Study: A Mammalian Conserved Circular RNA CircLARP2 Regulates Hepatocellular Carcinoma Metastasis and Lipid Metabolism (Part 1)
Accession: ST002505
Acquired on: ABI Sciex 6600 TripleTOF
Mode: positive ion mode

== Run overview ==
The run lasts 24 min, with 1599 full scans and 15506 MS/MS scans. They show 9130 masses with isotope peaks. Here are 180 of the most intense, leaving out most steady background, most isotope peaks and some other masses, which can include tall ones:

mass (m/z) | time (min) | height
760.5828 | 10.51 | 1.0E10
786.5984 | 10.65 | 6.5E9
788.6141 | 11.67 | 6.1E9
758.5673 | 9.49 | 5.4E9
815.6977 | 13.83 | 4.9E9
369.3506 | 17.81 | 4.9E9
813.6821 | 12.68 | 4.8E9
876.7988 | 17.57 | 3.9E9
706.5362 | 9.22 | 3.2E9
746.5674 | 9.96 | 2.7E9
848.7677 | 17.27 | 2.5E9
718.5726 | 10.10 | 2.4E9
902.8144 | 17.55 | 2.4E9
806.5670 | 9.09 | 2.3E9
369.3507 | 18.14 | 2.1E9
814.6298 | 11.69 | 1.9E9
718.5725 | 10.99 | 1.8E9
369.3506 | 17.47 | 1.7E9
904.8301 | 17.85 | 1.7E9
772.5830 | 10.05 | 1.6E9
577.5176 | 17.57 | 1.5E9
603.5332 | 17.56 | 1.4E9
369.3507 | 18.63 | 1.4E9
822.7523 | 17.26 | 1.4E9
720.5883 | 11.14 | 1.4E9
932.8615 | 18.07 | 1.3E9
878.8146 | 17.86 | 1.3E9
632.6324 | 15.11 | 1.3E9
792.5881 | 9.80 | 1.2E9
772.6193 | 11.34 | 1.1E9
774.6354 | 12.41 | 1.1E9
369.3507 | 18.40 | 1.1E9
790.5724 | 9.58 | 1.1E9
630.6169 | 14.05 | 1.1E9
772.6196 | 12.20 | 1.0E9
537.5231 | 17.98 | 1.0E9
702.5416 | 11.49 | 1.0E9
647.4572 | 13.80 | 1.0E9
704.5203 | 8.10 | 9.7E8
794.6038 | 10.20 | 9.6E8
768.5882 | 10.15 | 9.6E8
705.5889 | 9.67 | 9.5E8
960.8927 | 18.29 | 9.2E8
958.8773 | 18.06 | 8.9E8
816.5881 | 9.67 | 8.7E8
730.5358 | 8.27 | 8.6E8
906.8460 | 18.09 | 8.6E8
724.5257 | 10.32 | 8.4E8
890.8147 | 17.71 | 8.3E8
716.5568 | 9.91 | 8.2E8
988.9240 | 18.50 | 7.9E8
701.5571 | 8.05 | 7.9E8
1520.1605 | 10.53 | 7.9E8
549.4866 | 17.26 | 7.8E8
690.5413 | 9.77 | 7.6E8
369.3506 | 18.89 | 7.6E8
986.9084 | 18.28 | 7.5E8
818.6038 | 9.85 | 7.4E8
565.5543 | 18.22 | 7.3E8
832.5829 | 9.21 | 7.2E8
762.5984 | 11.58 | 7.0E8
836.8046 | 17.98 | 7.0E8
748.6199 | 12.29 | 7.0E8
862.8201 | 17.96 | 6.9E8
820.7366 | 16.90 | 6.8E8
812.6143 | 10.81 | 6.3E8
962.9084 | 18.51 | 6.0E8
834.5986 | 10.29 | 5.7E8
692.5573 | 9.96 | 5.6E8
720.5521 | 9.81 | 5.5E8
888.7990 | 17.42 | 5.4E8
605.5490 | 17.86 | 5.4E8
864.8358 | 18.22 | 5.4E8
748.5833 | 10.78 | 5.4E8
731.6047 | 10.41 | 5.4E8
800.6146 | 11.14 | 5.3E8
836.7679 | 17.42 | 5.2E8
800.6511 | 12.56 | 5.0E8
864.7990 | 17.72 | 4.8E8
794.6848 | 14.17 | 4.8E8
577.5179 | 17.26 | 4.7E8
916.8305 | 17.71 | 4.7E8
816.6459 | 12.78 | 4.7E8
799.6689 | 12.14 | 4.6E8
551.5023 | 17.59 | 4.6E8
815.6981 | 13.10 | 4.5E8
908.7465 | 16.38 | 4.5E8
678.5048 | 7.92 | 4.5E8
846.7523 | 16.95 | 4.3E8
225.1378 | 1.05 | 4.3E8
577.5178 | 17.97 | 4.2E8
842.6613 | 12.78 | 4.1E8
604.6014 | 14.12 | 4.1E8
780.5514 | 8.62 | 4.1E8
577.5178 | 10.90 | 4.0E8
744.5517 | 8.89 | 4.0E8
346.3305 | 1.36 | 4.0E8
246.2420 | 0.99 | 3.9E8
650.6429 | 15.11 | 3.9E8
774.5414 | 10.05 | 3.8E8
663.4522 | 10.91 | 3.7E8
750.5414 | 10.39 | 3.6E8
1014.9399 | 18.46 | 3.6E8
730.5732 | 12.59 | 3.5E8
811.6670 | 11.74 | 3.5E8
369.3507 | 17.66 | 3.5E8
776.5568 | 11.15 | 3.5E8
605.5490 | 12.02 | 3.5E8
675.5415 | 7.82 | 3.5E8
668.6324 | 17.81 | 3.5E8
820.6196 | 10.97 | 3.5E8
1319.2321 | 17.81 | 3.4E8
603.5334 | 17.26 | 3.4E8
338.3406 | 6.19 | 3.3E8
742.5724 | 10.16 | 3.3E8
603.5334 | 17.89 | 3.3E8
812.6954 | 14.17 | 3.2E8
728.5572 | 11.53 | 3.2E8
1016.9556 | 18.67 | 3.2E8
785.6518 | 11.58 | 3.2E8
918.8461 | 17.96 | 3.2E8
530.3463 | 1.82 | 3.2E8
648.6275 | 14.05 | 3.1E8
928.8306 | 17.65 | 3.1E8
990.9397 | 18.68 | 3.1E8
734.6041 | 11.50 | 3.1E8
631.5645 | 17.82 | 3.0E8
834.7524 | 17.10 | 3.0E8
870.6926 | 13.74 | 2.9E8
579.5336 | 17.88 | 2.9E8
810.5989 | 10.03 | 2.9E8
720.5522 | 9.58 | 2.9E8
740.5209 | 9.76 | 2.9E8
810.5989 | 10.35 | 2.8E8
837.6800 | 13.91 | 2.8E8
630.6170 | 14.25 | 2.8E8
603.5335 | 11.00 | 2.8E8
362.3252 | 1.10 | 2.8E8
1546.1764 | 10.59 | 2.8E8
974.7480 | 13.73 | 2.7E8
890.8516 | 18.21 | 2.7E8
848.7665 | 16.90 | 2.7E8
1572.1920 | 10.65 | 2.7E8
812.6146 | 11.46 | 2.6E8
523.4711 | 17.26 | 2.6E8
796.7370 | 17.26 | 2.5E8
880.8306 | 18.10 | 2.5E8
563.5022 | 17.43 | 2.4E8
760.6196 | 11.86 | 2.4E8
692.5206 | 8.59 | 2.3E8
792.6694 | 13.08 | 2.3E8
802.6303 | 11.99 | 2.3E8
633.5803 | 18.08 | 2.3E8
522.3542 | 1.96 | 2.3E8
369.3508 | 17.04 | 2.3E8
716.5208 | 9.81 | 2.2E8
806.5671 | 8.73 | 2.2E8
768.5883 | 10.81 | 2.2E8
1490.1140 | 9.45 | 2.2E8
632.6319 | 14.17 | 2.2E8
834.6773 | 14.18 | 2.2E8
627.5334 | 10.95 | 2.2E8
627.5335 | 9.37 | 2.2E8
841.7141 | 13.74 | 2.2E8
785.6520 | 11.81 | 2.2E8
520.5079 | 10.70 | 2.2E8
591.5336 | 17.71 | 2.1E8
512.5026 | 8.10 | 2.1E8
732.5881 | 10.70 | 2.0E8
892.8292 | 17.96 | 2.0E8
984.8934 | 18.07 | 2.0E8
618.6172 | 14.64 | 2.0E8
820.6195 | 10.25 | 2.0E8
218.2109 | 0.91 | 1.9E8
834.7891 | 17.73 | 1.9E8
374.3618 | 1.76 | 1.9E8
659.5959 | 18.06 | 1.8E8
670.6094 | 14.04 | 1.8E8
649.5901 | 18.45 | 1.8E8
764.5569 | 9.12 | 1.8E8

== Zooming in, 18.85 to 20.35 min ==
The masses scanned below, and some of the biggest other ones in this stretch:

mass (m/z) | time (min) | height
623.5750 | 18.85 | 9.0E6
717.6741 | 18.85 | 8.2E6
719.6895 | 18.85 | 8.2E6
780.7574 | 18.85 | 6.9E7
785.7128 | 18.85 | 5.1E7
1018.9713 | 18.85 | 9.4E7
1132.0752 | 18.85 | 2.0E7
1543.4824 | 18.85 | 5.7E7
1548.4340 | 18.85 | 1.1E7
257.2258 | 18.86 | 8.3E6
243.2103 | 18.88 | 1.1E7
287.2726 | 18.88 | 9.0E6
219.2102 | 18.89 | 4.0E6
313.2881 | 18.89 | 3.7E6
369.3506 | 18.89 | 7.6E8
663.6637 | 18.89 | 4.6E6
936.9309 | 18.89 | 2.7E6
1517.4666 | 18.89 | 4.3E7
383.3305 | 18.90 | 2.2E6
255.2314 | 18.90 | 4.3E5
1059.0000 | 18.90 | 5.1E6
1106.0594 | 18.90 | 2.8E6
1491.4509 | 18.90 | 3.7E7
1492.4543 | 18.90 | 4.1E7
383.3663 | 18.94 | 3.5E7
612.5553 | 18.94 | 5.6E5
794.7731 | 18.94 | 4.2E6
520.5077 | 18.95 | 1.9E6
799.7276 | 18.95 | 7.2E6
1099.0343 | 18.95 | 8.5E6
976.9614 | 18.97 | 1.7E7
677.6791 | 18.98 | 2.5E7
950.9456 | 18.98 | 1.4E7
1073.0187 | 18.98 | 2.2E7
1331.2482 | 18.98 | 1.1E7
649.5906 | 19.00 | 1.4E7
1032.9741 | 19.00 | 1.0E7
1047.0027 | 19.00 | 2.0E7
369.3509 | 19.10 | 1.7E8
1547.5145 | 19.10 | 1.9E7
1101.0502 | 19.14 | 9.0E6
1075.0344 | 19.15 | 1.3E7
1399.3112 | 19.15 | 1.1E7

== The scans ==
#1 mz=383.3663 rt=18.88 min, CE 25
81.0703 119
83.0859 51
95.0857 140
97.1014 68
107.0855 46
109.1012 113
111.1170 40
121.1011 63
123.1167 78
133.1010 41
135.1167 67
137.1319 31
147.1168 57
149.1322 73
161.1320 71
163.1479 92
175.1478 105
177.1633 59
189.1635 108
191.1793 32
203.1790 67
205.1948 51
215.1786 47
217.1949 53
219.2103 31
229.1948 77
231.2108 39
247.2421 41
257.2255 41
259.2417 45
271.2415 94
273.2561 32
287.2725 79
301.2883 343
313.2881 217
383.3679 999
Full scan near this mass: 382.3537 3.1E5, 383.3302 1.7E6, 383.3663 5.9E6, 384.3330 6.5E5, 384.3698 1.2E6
Composition C28H47+; not identified further. Confidence 0.95. Class: Steroids and steroid derivatives.
Peaks: 81.0703: C6H9+; 83.0859: C6H11+; 95.0857: C7H11+; 97.1014: C7H13+; 107.0855: C8H11+; 109.1012: C8H13+; 111.1170: C8H15+; 121.1011: C9H13+; 123.1167: C9H15+; 133.1010: C10H13+; 135.1167: C10H15+; 137.1319: C10H17+; 147.1168: C11H15+; 149.1322: C11H17+; 161.1320: C12H17+; 163.1479: C12H19+; 175.1478: C13H19+; 177.1633: C13H21+; 189.1635: C14H21+; 191.1793: C14H23+; 203.1790: C15H23+; 205.1948: C15H25+; 215.1786: C16H23+; 217.1949: C16H25+; 219.2103: C16H27+; 229.1948: C17H25+; 231.2108: C17H27+; 247.2421: C18H31+; 259.2417: C19H31+; 271.2415: C20H31+; 301.2883: C22H37+; 383.3679: precursor

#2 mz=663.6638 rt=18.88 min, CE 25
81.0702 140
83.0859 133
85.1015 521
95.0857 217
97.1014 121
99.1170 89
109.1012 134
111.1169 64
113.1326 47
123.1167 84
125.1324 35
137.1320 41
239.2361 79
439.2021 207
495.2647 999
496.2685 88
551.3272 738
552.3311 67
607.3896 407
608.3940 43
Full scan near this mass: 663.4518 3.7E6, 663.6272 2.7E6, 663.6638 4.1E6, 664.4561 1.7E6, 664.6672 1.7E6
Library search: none. No formula scored well. By mass alone: 123.1167 C9H15+, 111.1169 C8H15+, 109.1012 C8H13+, 99.1170 C7H15+, 97.1014 C7H13+, 95.0857 C7H11+, 85.1015 C6H13+, 83.0859 C6H11+, 81.0702 C6H9+. The spectrum may be mixed.

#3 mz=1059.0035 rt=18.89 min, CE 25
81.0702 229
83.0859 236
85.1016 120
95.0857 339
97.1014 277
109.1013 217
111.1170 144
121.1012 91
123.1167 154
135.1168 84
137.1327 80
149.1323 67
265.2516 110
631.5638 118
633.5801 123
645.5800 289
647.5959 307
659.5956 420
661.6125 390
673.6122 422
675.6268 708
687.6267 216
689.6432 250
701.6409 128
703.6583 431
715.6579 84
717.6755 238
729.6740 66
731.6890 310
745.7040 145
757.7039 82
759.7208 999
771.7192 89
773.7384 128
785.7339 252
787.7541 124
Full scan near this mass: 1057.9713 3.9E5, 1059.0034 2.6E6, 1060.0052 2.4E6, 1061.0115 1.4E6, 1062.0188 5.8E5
Ion C68H132NO6+, likely [M+NH4]+ of C68H128O6; structure open. Confidence 0.87. Class: Glycerolipids.
Peaks: 81.0702: C6H9+; 83.0859: C6H11+; 85.1016: C6H13+; 95.0857: C7H11+; 97.1014: C7H13+; 109.1013: C8H13+; 111.1170: C8H15+; 121.1012: C9H13+; 123.1167: C9H15+; 135.1168: C10H15+; 137.1327: C10H17+; 149.1323: C11H17+; 633.5801: C41H77O4+; 645.5800: C42H77O4+; 647.5959: C42H79O4+; 659.5956: C43H79O4+; 661.6125: C43H81O4+; 673.6122: C44H81O4+; 675.6268: C44H83O4+; 689.6432: C45H85O4+; 703.6583: C46H87O4+; 717.6755: C47H89O4+; 729.6740: C48H89O4+; 759.7208: C50H95O4+; 773.7384: C51H97O4+; 787.7541: C52H99O4+

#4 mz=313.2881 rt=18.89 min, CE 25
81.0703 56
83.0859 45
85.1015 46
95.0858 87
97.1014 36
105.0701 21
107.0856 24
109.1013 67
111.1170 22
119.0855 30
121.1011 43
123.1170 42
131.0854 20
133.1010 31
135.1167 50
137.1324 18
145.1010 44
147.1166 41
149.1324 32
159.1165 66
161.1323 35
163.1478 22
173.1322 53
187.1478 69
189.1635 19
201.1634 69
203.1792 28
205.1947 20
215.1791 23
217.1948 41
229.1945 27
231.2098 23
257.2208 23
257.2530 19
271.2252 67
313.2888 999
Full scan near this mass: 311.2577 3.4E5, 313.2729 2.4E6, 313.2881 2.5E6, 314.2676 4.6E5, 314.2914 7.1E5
Composition C23H37+; not identified further. Possibly formed in the source. Confidence 0.94.
Peaks: 81.0703: C6H9+; 83.0859: C6H11+; 85.1015: C6H13+; 95.0858: C7H11+; 97.1014: C7H13+; 105.0701: C8H9+; 107.0856: C8H11+; 109.1013: C8H13+; 111.1170: C8H15+; 119.0855: C9H11+; 121.1011: C9H13+; 123.1170: C9H15+; 131.0854: C10H11+; 133.1010: C10H13+; 135.1167: C10H15+; 137.1324: C10H17+; 145.1010: C11H13+; 147.1166: C11H15+; 149.1324: C11H17+; 159.1165: C12H15+; 161.1323: C12H17+; 163.1478: C12H19+; 173.1322: C13H17+; 187.1478: C14H19+; 189.1635: C14H21+; 201.1634: C15H21+; 203.1792: C15H23+; 205.1947: C15H25+; 215.1791: C16H23+; 217.1948: C16H25+; 229.1945: C17H25+; 313.2888: precursor

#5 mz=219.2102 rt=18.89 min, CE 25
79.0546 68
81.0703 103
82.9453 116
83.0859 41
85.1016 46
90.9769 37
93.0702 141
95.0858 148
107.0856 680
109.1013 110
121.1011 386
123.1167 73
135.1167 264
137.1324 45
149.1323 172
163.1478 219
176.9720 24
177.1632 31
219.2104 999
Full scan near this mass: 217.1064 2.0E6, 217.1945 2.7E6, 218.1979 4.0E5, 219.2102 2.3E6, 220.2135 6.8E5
Composition C16H27+; not identified further. Confidence 1.00.
Peaks: 79.0546: C6H7+; 81.0703: C6H9+; 83.0859: C6H11+; 85.1016: C6H13+; 93.0702: C7H9+; 95.0858: C7H11+; 107.0856: C8H11+; 109.1013: C8H13+; 121.1011: C9H13+; 123.1167: C9H15+; 135.1167: C10H15+; 137.1324: C10H17+; 149.1323: C11H17+; 163.1478: C12H19+; 177.1632: C13H21+; 219.2104: precursor

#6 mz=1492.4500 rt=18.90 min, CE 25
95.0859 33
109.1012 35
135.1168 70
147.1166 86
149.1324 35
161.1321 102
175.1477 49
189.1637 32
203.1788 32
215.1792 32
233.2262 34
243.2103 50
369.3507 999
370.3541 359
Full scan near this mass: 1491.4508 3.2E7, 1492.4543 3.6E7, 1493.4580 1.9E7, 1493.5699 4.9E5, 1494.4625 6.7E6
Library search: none. No formula scored well. By mass alone: 161.1321 C12H17+, 147.1166 C11H15+, 135.1168 C10H15+.

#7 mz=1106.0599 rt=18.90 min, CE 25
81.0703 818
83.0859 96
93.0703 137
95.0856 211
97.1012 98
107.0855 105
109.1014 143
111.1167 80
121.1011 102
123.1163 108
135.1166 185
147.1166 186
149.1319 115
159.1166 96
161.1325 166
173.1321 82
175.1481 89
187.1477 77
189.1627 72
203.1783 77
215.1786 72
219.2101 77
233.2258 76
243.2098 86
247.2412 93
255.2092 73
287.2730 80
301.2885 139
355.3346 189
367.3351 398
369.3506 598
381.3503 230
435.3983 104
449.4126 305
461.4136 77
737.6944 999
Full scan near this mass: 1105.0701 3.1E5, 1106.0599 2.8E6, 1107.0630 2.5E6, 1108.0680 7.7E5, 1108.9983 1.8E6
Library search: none. No formula scored well. By mass alone: 173.1321 C13H17+, 161.1325 C12H17+, 159.1166 C12H15+, 147.1166 C11H15+, 135.1166 C10H15+, 121.1011 C9H13+, 111.1167 C8H15+, 109.1014 C8H13+, 107.0855 C8H11+, 97.1012 C7H13+, 95.0856 C7H11+, 93.0703 C7H9+, 83.0859 C6H11+, 81.0703 C6H9+.

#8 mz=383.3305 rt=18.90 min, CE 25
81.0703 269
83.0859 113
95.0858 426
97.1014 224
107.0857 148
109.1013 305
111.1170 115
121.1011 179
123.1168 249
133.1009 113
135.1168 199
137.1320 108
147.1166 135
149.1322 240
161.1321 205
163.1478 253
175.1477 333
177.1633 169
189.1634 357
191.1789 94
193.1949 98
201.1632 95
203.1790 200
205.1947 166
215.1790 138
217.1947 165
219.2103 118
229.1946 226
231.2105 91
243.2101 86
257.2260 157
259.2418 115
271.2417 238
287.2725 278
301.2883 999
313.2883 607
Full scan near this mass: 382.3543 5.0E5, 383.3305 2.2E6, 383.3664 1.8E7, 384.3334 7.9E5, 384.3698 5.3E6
Composition C27H43O+; not identified further. Confidence 0.98.
Peaks: 81.0703: C6H9+; 83.0859: C6H11+; 95.0858: C7H11+; 97.1014: C7H13+; 107.0857: C8H11+; 109.1013: C8H13+; 111.1170: C8H15+; 121.1011: C9H13+; 123.1168: C9H15+; 133.1009: C10H13+; 135.1168: C10H15+; 137.1320: C10H17+; 147.1166: C11H15+; 149.1322: C11H17+; 161.1321: C12H17+; 163.1478: C12H19+; 175.1477: C13H19+; 177.1633: C13H21+; 189.1634: C14H21+; 191.1789: C14H23+; 193.1949: C14H25+; 201.1632: C15H21+; 203.1790: C15H23+; 205.1947: C15H25+; 215.1790: C16H23+; 217.1947: C16H25+; 219.2103: C16H27+; 229.1946: C17H25+; 231.2105: C17H27+; 243.2101: C18H27+; 257.2260: C19H29+; 259.2418: C19H31+; 271.2417: C20H31+; 301.2883: C22H37+; 313.2883: C23H37+

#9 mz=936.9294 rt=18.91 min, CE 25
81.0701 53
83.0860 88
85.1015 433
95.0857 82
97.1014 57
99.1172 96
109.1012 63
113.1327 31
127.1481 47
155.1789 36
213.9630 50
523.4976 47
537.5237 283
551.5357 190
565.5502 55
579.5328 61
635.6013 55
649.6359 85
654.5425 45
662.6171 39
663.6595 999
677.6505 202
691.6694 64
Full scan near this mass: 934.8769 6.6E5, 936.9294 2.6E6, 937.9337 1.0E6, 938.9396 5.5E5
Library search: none. No formula scored well. By mass alone: 109.1012 C8H13+, 99.1172 C7H15+, 97.1014 C7H13+, 95.0857 C7H11+, 85.1015 C6H13+, 83.0860 C6H11+, 81.0701 C6H9+.

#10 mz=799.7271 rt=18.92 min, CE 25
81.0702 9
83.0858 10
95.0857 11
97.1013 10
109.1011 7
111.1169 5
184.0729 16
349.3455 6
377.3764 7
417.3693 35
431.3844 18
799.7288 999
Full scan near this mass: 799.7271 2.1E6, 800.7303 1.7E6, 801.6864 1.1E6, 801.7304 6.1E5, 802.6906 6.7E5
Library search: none. No formula scored well. By mass alone: 111.1169 C8H15+, 109.1011 C8H13+, 97.1013 C7H13+, 95.0857 C7H11+, 83.0858 C6H11+, 81.0702 C6H9+.

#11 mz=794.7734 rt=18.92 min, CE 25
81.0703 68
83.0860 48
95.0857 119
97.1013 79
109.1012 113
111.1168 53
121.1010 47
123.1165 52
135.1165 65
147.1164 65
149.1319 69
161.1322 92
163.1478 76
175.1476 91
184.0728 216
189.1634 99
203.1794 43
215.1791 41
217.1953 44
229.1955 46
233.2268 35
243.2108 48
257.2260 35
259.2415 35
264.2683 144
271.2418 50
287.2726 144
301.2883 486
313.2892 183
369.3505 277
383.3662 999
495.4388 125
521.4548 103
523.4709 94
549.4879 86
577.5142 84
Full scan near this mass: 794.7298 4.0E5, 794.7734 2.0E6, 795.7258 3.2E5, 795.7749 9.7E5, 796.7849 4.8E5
Ion formula probably C54H100NO2+.

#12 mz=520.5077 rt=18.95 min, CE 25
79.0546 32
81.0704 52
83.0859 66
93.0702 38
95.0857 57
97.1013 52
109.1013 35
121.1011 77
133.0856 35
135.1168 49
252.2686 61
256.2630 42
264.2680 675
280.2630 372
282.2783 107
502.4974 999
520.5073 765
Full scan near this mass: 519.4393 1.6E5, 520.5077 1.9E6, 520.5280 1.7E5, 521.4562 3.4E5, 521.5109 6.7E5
ceramide; Cer 18:1;O2/16:0; C34H67NO3; [M+H-H2O]+.
Peaks: 81.0704: C6H9+; 83.0859: C6H11+; 95.0857: C7H11+; 97.1013: C7H13+; 121.1011: C9H13+; 135.1168: C10H15+; 252.2686: C17H34N+; 256.2630: C16H34NO+; 264.2680: C18H34N+; 280.2630: C18H34NO+; 502.4974: C34H64NO+; 520.5073: precursor

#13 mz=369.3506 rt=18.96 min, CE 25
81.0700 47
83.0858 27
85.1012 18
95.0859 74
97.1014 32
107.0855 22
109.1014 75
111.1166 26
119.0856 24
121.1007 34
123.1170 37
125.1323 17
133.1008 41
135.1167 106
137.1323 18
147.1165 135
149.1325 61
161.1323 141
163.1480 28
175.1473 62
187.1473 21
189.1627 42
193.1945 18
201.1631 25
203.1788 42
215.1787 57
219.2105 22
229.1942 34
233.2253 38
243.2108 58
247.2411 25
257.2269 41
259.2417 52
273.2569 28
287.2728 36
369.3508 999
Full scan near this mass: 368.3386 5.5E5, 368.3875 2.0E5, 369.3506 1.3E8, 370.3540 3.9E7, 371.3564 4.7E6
Composition C27H45+; not identified further. Confidence 1.00. Class: Steroids and steroid derivatives.
Peaks: 81.0700: C6H9+; 83.0858: C6H11+; 85.1012: C6H13+; 95.0859: C7H11+; 97.1014: C7H13+; 107.0855: C8H11+; 109.1014: C8H13+; 111.1166: C8H15+; 119.0856: C9H11+; 121.1007: C9H13+; 123.1170: C9H15+; 125.1323: C9H17+; 133.1008: C10H13+; 135.1167: C10H15+; 137.1323: C10H17+; 147.1165: C11H15+; 149.1325: C11H17+; 161.1323: C12H17+; 163.1480: C12H19+; 175.1473: C13H19+; 187.1473: C14H19+; 193.1945: C14H25+; 201.1631: C15H21+; 203.1788: C15H23+; 215.1787: C16H23+; 219.2105: C16H27+; 243.2108: C18H27+; 257.2269: C19H29+; 259.2417: C19H31+; 273.2569: C20H33+; 287.2728: C21H35+; 369.3508: precursor

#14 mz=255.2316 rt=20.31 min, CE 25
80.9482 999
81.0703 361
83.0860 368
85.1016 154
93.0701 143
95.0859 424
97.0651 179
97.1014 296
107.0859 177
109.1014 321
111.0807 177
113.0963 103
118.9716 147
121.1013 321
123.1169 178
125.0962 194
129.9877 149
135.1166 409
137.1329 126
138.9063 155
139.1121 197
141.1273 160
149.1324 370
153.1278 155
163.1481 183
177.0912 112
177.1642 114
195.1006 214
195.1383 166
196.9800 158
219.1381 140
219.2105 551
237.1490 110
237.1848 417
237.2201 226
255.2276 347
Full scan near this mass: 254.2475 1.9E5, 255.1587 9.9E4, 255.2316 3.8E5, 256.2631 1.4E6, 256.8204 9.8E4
Composition C16H31O2+; not identified further. Confidence 1.00.
Peaks: 81.0703: C6H9+; 83.0860: C6H11+; 85.1016: C6H13+; 93.0701: C7H9+; 95.0859: C7H11+; 97.0651: C6H9O+; 97.1014: C7H13+; 107.0859: C8H11+; 109.1014: C8H13+; 111.0807: C7H11O+; 113.0963: C7H13O+; 121.1013: C9H13+; 123.1169: C9H15+; 125.0962: C8H13O+; 135.1166: C10H15+; 137.1329: C10H17+; 139.1121: C9H15O+; 141.1273: C9H17O+; 153.1278: C10H17O+; 177.1642: C13H21+; 219.2105: C16H27+

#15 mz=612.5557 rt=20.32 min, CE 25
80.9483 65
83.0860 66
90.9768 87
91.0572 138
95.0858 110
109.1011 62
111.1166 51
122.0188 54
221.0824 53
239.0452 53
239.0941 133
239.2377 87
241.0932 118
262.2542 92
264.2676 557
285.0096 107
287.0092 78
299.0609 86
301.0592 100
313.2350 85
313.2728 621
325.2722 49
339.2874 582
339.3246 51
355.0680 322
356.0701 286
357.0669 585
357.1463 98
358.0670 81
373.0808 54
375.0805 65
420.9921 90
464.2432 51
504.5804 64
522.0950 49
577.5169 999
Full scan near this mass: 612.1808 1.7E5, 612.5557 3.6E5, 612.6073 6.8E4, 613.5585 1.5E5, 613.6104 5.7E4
Composition C37H74NO5+; not identified further.

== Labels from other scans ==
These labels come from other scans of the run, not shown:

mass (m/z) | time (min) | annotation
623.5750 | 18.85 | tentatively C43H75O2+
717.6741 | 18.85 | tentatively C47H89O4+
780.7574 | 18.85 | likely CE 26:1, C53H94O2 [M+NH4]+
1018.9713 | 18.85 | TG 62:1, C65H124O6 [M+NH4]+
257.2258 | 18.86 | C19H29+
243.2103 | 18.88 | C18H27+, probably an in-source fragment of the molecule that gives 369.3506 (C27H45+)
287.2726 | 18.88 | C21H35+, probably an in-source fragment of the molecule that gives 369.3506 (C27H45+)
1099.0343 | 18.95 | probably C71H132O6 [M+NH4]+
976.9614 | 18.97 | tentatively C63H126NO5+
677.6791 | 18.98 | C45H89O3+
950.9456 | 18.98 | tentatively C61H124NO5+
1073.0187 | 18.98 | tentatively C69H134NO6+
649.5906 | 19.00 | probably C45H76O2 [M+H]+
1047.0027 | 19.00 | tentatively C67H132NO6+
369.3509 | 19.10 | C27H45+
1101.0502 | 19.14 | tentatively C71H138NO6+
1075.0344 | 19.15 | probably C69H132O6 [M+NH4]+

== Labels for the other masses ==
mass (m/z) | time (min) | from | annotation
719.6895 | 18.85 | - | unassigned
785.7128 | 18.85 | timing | probably [M+Na]+ of the molecule that gives 780.7574 (likely CE 26:1)
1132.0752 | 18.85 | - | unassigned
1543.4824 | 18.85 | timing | probably [2M+NH4]+ of the molecule that gives 780.7574 (likely CE 26:1)
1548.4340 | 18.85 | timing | probably [2M+Na]+ of the molecule that gives 780.7574 (likely CE 26:1)
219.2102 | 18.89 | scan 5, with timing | C16H27+, probably an in-source fragment of the molecule that gives 369.3506 (C27H45+)
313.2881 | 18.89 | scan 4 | probably C23H37+
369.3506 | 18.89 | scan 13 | C27H45+
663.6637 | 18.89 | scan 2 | unassigned
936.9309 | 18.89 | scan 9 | unassigned
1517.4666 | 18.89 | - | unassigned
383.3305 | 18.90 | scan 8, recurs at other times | C27H43O+ (perhaps background, or a peak's tail)
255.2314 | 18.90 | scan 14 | C16H31O2+
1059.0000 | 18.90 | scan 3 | probably C68H128O6 [M+NH4]+
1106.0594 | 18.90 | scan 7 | unassigned
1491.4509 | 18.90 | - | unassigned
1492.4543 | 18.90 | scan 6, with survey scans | probably an isotope peak of 1491.4509
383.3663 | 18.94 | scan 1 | C28H47+
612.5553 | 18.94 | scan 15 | probably C37H74NO5+
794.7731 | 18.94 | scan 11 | tentatively C54H100NO2+
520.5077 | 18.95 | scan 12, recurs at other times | Cer 18:1;O2/16:0, C34H67NO3 [M+H-H2O]+ (perhaps background, or a peak's tail)
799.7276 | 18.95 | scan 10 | unassigned
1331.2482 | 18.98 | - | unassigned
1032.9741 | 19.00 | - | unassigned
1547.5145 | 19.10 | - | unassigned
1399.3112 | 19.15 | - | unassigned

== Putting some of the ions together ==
- At 18.85 min, 4 masses probably come from one molecule, likely CE 26:1 (C53H94O2): 780.7574 [M+NH4]+, 785.7128 [M+Na]+, 1548.4340 [2M+Na]+ and 1543.4824 [2M+NH4]+.